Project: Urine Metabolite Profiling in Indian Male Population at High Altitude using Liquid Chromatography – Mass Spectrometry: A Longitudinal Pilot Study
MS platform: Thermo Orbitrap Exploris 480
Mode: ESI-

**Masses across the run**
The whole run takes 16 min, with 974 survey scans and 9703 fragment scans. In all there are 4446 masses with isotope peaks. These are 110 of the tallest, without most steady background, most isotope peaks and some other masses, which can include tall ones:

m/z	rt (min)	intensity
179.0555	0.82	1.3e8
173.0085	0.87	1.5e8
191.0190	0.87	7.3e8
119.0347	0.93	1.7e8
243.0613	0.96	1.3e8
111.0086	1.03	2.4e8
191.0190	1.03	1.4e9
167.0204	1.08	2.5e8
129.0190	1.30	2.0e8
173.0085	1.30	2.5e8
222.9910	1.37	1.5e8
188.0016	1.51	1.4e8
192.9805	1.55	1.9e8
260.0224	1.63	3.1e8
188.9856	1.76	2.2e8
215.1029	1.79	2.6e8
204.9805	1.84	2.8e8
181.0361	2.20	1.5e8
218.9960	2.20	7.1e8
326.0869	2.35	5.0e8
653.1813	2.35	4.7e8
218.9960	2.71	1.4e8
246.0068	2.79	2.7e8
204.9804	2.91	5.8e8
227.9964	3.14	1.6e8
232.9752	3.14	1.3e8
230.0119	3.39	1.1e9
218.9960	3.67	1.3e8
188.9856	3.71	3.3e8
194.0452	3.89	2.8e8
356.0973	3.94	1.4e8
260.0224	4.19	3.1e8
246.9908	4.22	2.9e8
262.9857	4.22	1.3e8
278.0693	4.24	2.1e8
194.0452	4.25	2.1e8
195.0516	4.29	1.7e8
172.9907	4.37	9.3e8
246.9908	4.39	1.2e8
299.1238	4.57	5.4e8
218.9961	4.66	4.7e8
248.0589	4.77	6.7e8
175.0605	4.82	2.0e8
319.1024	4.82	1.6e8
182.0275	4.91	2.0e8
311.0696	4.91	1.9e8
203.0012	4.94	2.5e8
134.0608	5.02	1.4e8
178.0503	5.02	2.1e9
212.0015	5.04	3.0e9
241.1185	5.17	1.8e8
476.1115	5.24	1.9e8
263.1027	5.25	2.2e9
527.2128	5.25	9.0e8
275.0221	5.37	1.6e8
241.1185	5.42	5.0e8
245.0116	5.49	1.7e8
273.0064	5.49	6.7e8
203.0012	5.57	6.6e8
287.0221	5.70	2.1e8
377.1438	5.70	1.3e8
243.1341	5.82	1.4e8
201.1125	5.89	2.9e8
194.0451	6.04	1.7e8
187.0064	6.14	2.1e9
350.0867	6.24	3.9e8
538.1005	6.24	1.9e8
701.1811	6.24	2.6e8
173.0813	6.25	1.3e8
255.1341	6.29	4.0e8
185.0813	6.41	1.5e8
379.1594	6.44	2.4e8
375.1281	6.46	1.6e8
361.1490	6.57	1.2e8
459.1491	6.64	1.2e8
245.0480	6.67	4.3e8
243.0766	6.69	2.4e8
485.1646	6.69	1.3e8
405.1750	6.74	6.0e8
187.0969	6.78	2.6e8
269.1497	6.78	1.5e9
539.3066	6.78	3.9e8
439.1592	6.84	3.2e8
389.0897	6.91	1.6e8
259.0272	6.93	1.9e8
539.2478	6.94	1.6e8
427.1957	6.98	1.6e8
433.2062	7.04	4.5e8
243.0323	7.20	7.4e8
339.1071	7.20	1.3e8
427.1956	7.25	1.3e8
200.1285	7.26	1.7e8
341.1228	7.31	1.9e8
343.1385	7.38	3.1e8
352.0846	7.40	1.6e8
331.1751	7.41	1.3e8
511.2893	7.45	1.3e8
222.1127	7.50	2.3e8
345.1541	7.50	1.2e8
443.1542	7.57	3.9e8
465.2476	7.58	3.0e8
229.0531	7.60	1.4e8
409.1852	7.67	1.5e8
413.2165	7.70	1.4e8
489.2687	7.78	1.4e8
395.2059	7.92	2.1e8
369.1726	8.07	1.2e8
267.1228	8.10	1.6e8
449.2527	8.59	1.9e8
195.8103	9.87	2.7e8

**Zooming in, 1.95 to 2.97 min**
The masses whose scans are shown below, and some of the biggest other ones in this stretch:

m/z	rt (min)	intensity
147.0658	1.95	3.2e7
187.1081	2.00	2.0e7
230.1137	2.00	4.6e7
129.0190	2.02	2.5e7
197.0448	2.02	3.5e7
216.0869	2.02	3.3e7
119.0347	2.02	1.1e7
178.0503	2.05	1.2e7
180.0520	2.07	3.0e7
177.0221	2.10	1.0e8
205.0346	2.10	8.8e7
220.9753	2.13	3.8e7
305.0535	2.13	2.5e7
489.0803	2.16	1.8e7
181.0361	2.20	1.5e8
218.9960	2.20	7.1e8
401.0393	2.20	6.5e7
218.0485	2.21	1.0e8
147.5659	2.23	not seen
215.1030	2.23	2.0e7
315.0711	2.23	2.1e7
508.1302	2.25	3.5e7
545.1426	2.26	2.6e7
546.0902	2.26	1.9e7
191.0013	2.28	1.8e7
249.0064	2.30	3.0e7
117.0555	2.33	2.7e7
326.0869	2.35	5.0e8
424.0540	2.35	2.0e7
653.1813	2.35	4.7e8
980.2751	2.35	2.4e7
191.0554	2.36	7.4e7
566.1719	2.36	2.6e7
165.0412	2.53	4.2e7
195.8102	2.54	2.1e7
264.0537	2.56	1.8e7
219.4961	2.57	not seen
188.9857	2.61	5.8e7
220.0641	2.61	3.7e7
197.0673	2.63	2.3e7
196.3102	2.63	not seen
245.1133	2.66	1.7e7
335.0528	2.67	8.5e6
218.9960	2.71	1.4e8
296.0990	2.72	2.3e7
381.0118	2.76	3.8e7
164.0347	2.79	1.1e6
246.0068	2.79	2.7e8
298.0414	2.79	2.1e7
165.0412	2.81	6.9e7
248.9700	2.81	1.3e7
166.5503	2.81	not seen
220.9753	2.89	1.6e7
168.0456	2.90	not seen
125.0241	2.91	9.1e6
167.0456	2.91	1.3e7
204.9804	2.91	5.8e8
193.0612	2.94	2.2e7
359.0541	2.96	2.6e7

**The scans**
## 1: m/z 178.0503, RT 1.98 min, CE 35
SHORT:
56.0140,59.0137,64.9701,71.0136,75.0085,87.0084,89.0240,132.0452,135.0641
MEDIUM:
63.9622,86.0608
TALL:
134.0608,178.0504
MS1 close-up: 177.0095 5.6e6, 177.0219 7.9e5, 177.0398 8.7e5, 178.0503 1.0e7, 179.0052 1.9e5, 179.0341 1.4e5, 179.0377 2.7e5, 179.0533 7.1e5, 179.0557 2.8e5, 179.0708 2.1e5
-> Composition C9H8NO3-; not identified further. Estimated probability 1.00.
Annotated peaks:
- 56.0140 = C2H2NO-
- 59.0137 = C2H3O2-
- 134.0608 = C8H8NO- (loss of CO2)
- 178.0504 = C9H8NO3- precursor

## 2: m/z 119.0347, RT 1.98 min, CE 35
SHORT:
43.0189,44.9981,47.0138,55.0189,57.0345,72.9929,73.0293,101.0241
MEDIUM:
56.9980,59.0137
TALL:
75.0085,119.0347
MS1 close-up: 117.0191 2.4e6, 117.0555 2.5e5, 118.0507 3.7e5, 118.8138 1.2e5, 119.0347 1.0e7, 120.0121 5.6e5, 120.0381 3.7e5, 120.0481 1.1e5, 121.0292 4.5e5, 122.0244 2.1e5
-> Composition C4H7O4-; not identified further. Estimated probability 1.00. Class: Organooxygen compounds.
Annotated peaks:
- 43.0189 = C2H3O- (loss of C2H4O3)
- 44.9981 = CHO2- (loss of C3H6O2)
- 56.9980 = C2HO2- (loss of C2H6O2)
- 59.0137 = C2H3O2- (loss of C2H4O2)
- 72.9929 = C2HO3- (loss of C2H6O)
- 73.0293 = C3H5O2- (loss of CH2O2)
- 75.0085 = C2H3O3- (loss of C2H4O)
- 101.0241 = C4H5O3- (loss of H2O)
- 119.0347 = C4H7O4- precursor

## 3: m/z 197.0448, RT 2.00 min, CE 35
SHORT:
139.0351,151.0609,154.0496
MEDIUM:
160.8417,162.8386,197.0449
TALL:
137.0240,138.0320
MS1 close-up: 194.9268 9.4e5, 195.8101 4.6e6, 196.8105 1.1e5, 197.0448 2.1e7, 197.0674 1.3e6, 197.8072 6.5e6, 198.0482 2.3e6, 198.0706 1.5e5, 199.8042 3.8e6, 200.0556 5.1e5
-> Composition C9H9O5-; not identified further. Estimated probability 1.00. Class: Phenols.
Annotated peaks:
- 137.0240 = C7H5O3- (loss of C2H4O2)
- 138.0320 = C7H6O3-•
- 197.0449 = C9H9O5- precursor

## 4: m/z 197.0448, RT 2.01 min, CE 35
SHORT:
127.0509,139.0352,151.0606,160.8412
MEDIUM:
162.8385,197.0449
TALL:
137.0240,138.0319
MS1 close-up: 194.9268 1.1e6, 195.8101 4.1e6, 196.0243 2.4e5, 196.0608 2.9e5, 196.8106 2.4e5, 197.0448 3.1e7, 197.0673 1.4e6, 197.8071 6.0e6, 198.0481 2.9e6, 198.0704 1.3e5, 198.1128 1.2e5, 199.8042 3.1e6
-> Composition C9H9O5-; not identified further. Estimated probability 1.00.
Annotated peaks:
- 137.0240 = C7H5O3- (loss of C2H4O2)
- 138.0319 = C7H6O3-•
- 197.0449 = C9H9O5- precursor

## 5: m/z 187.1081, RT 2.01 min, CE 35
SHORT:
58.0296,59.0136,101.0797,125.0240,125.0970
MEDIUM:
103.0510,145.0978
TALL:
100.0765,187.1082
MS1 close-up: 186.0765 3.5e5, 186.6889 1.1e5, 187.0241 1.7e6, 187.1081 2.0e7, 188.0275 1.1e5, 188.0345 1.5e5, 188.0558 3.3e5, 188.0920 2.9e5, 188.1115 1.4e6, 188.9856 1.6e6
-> Composition C8H15N2O3-; not identified further. Estimated probability 1.00. Class: Carboxylic acids and derivatives.
Annotated peaks:
- 100.0765 = C5H10NO- (loss of C3H5NO2)
- 103.0510 = C3H7N2O2- (loss of C5H8O)
- 145.0978 = C6H13N2O2- (loss of C2H2O)
- 187.1082 = C8H15N2O3- precursor

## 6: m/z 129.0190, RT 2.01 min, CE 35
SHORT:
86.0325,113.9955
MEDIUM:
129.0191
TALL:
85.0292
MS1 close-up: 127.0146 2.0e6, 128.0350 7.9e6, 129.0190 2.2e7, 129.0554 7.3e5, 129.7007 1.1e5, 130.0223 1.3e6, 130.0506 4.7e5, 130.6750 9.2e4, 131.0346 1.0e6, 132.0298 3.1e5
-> Likely formula C5H6O4 ([M-H]-, ion C5H5O4-). Estimated probability 0.99.
Possible structures for C5H6O4 [M-H]- (probability):
- Itaconic acid, C=C(CC(=O)O)C(=O)O 0.39
- O=C1CCC(C(=O)O)O1 0.07
- 3-hydroxy-4-oxopent-2-enoic acid, CC(=O)C(O)=CC(=O)O 0.07
- something else 0.47
Annotated peaks:
- 85.0292 = C4H5O2- (loss of CO2)
- 129.0191 = C5H5O4- precursor

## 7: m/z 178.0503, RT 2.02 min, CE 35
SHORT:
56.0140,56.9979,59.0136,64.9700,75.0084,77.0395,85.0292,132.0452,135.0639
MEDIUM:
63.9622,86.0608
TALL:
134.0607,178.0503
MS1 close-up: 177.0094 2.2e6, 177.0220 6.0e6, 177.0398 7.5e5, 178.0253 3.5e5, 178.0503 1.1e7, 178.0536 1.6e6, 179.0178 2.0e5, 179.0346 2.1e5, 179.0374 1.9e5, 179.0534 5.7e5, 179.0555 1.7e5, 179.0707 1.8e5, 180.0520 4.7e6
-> Composition C9H8NO3-; not identified further. Estimated probability 1.00.
Annotated peaks:
- 59.0136 = C2H3O2-
- 75.0084 = C2H3O3-
- 134.0607 = C8H8NO- (loss of CO2)
- 178.0503 = C9H8NO3- precursor

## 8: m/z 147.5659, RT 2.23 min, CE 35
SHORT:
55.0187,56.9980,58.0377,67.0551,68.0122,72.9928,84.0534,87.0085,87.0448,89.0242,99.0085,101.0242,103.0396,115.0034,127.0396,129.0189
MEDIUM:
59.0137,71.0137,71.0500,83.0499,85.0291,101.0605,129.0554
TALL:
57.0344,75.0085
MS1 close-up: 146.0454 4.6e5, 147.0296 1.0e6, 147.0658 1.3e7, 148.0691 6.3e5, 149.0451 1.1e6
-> Not annotated.

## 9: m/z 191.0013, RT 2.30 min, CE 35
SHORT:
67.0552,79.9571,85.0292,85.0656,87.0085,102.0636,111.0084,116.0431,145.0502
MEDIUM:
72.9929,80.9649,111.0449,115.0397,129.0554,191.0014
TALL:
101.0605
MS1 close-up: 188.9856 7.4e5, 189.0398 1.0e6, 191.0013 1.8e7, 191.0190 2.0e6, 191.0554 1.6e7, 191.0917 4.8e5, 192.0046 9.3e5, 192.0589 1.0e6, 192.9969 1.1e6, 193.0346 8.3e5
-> Likely formula C6H8O5S ([M-H]-, ion C6H7O5S-). The spectrum may be mixed.

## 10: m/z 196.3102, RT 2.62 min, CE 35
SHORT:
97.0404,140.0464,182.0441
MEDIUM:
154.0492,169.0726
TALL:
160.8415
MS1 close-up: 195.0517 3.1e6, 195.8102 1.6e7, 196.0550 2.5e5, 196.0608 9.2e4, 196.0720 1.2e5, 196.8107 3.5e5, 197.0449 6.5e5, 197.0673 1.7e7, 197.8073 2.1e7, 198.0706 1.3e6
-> Likely inorganic or metal-containing ion. Estimated probability 0.80.

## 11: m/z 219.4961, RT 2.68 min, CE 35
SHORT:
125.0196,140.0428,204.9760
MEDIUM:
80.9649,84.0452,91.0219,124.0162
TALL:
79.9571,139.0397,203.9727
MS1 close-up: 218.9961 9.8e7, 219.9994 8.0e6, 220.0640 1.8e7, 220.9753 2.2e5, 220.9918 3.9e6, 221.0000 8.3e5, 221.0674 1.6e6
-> Unassigned.

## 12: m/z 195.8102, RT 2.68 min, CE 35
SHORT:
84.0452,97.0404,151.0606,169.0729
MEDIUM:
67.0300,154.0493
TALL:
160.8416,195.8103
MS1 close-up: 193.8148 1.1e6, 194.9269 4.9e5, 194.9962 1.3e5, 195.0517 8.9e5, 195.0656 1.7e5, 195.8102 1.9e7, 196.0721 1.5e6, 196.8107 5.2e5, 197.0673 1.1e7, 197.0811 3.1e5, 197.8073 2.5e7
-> Likely inorganic or metal-containing ion. This scan alone may not settle the call. Estimated probability 0.75.

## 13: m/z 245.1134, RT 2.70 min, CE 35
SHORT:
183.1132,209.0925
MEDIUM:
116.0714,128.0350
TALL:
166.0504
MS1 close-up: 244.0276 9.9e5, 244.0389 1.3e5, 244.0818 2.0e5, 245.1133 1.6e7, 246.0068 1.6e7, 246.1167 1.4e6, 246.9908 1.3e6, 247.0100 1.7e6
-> Likely formula C10H18N2O5 ([M-H]-, ion C10H17N2O5-). Estimated probability 0.91. Class: Carboxylic acids and derivatives. This scan alone may not settle the call.
Possible structures for C10H18N2O5 [M-H]- (probability):
- gamma-glutamylvaline, CC(C)C(NC(=O)CCC(N)C(=O)O)C(=O)O 0.22
- H-glu-val-oh, CC(C)C(NC(=O)C(N)CCC(=O)O)C(=O)O 0.05
- something else 0.73
Annotated peaks:
- 116.0714 = C5H10NO2-
- 128.0350 = C5H6NO3-
- 166.0504 = C8H8NO3-

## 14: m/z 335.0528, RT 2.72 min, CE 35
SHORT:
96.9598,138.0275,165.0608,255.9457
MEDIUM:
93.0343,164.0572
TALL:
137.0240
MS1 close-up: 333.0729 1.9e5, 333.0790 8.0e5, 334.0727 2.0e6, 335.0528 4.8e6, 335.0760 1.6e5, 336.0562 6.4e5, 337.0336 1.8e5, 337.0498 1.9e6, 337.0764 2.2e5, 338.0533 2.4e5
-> By mass alone: 93.0343 C6H5O-.

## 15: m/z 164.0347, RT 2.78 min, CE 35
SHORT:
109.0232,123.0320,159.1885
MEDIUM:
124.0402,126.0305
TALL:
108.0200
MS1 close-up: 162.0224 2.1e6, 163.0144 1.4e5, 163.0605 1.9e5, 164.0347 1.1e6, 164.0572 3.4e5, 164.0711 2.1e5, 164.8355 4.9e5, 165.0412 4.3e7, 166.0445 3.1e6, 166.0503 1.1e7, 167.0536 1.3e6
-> Tentative composition C8H6NO3-. Some main peaks are unassigned, so the spectrum may be mixed.

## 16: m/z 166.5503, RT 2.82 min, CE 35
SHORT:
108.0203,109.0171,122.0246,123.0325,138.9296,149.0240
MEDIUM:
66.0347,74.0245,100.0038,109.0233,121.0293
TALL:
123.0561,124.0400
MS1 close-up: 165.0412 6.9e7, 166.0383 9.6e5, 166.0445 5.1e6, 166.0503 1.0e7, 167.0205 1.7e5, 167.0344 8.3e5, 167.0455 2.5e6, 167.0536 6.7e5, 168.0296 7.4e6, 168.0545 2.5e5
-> No confident match or formula.

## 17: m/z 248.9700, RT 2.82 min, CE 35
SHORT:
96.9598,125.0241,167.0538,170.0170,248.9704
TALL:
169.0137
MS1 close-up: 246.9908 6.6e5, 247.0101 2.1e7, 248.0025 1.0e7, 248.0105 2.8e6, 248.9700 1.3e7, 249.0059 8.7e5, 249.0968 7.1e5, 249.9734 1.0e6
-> Likely formula C7H6O8S ([M-H]-, ion C7H5O8S-). Estimated probability 0.99.
Possible structures for C7H6O8S [M-H]- (probability):
- 3,5-dihydroxy-4-(sulfooxy)benzoic acid, O=C(O)c1cc(O)c(OS(=O)(=O)O)c(O)c1 0.10
- Gallic acid 3-sulfate, O=C(O)c1cc(O)c(O)c(OS(=O)(=O)O)c1 0.05
- something else 0.85
Annotated peaks:
- 125.0241 = C6H5O3-
- 169.0137 = C7H5O5- (loss of SO3)
- 248.9704 = C7H5O8S- precursor

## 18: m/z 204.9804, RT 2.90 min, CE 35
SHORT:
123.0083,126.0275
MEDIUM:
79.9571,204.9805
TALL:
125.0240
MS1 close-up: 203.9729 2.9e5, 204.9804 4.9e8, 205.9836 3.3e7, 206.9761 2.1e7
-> Likely formula C6H6O6S ([M-H]-, ion C6H5O6S-). Estimated probability 1.00. Class: Organic sulfuric acids and derivatives.
Possible structures for C6H6O6S [M-H]- (probability):
- Pyrogallol-2-O-sulfate, O=S(=O)(O)Oc1c(O)cccc1O 0.06
- 4-hydroxycatechol sulfate, O=S(=O)(O)Oc1cc(O)ccc1O 0.06
- Pyrogallol-1-O-sulphate, O=S(=O)(O)Oc1cccc(O)c1O 0.04
- (3,4-dihydroxyphenyl) hydrogen sulfate, O=S(=O)(O)Oc1ccc(O)c(O)c1 (in silico) 0.04
- something else 0.80
Annotated peaks:
- 125.0240 = C6H5O3- (loss of SO3)
- 204.9805 = C6H5O6S- precursor

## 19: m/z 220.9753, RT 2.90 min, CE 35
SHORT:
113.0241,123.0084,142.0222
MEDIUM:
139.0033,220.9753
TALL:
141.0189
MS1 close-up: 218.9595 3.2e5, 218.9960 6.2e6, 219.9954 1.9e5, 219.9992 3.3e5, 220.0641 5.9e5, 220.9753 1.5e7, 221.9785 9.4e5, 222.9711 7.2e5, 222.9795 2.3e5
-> Likely formula C6H6O7S ([M-H]-, ion C6H5O7S-). Estimated probability 0.99.
Possible structures for C6H6O7S [M-H]- (probability):
- O=S(=O)(O)Oc1cc(O)c(O)c(O)c1 (in silico) 0.06
- O=S(=O)(O)Oc1ccc(O)c(O)c1O (in silico) 0.06
- something else 0.88
Annotated peaks:
- 113.0241 = C5H5O3-
- 141.0189 = C6H5O4- (loss of SO3)
- 220.9753 = C6H5O7S- precursor

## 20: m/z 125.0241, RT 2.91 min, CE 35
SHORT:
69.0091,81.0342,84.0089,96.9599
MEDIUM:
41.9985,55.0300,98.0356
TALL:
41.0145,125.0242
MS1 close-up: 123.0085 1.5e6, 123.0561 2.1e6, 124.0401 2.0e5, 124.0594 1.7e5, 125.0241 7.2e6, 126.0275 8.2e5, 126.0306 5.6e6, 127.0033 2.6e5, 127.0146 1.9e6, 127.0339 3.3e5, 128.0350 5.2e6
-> Composition C6H5O3-; not identified further. Possibly formed in the source. Some main peaks are unassigned, so the spectrum may be mixed.

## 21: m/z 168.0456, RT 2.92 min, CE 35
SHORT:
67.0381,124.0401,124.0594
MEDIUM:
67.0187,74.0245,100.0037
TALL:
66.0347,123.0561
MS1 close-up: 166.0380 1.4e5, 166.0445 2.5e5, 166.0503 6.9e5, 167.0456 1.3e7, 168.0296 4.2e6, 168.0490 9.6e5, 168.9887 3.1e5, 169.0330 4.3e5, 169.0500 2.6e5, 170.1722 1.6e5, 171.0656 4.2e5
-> By mass alone: 74.0245 C2H4NO2-. Commonly read as 74.0245 (glycinate), though other structures fit.

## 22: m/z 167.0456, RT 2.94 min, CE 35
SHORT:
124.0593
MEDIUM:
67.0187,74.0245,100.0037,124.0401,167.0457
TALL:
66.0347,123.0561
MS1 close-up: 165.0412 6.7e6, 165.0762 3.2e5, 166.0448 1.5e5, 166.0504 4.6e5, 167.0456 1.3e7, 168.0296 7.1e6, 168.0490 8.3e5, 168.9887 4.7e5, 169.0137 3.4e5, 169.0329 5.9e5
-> Composition C7H7N2O3-; not identified further. Estimated probability 1.00.
Annotated peaks:
- 66.0347 = C4H4N-
- 67.0187 = C4H3O-
- 74.0245 = C2H4NO2- (loss of C5H3NO)
- 100.0037 = C3H2NO3- (loss of C4H5N)
- 123.0561 = C6H7N2O- (loss of CO2)
- 124.0401 = C6H6NO2- (loss of HNCO)
- 167.0457 = C7H7N2O3- precursor

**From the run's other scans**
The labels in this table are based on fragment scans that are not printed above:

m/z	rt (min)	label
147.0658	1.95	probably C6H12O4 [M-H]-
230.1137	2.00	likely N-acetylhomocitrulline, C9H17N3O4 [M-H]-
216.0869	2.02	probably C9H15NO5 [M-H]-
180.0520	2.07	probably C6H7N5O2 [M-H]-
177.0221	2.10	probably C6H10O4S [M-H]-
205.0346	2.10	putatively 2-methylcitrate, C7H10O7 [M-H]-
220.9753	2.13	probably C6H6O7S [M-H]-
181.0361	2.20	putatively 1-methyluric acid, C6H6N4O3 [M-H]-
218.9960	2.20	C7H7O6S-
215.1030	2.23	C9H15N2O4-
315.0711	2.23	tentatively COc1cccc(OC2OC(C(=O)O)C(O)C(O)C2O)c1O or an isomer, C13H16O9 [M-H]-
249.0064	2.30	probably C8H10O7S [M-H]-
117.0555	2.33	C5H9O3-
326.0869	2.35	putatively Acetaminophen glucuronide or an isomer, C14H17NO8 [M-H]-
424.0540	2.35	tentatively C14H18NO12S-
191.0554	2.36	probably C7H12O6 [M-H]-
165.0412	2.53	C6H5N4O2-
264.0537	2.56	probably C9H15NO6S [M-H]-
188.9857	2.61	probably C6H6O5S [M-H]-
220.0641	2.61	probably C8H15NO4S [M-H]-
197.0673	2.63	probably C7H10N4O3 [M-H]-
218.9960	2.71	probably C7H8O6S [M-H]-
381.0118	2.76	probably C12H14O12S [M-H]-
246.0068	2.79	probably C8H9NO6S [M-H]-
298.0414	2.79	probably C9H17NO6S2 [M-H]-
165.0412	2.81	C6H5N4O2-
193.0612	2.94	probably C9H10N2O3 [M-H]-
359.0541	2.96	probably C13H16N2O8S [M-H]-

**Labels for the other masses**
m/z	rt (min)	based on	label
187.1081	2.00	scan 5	C8H15N2O3-
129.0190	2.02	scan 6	probably C5H6O4 [M-H]-
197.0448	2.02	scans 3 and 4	C9H9O5-
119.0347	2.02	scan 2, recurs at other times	C4H7O4- (perhaps background, or a peak's tail)
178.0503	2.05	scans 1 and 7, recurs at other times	C9H8NO3- (perhaps background, or a peak's tail)
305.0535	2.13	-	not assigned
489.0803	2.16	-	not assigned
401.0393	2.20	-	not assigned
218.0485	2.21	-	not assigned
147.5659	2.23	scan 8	not assigned
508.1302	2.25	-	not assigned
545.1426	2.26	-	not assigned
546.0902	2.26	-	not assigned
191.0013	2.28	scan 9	probably C6H8O5S [M-H]- (the spectrum may be mixed)
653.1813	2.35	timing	probably [2M-H]- of the molecule that gives 326.0869 (putatively Acetaminophen glucuronide or an isomer)
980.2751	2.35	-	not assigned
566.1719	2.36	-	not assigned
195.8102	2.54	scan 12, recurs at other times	probably an inorganic or metal-containing ion (perhaps background, or a peak's tail)
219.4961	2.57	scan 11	not assigned
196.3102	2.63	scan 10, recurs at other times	probably an inorganic or metal-containing ion (not in the survey scan, so doubtful) (perhaps background, or a peak's tail)
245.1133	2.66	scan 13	probably C10H18N2O5 [M-H]-
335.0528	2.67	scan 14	not assigned
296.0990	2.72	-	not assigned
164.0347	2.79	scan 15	tentatively C8H6NO3- (the spectrum may be mixed)
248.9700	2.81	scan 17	probably C7H6O8S [M-H]-
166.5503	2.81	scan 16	not assigned
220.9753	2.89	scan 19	probably C6H6O7S [M-H]-
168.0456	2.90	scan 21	not assigned
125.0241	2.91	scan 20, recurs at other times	probably C6H5O3- (the spectrum may be mixed) (perhaps background, or a peak's tail)
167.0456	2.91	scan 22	C7H7N2O3-
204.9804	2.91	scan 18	probably C6H6O6S [M-H]-

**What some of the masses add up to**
- At 2.35 min, 2 masses probably come from one molecule, putatively Acetaminophen glucuronide or an isomer (C14H17NO8): 326.0869 [M-H]- and 653.1813 [2M-H]-.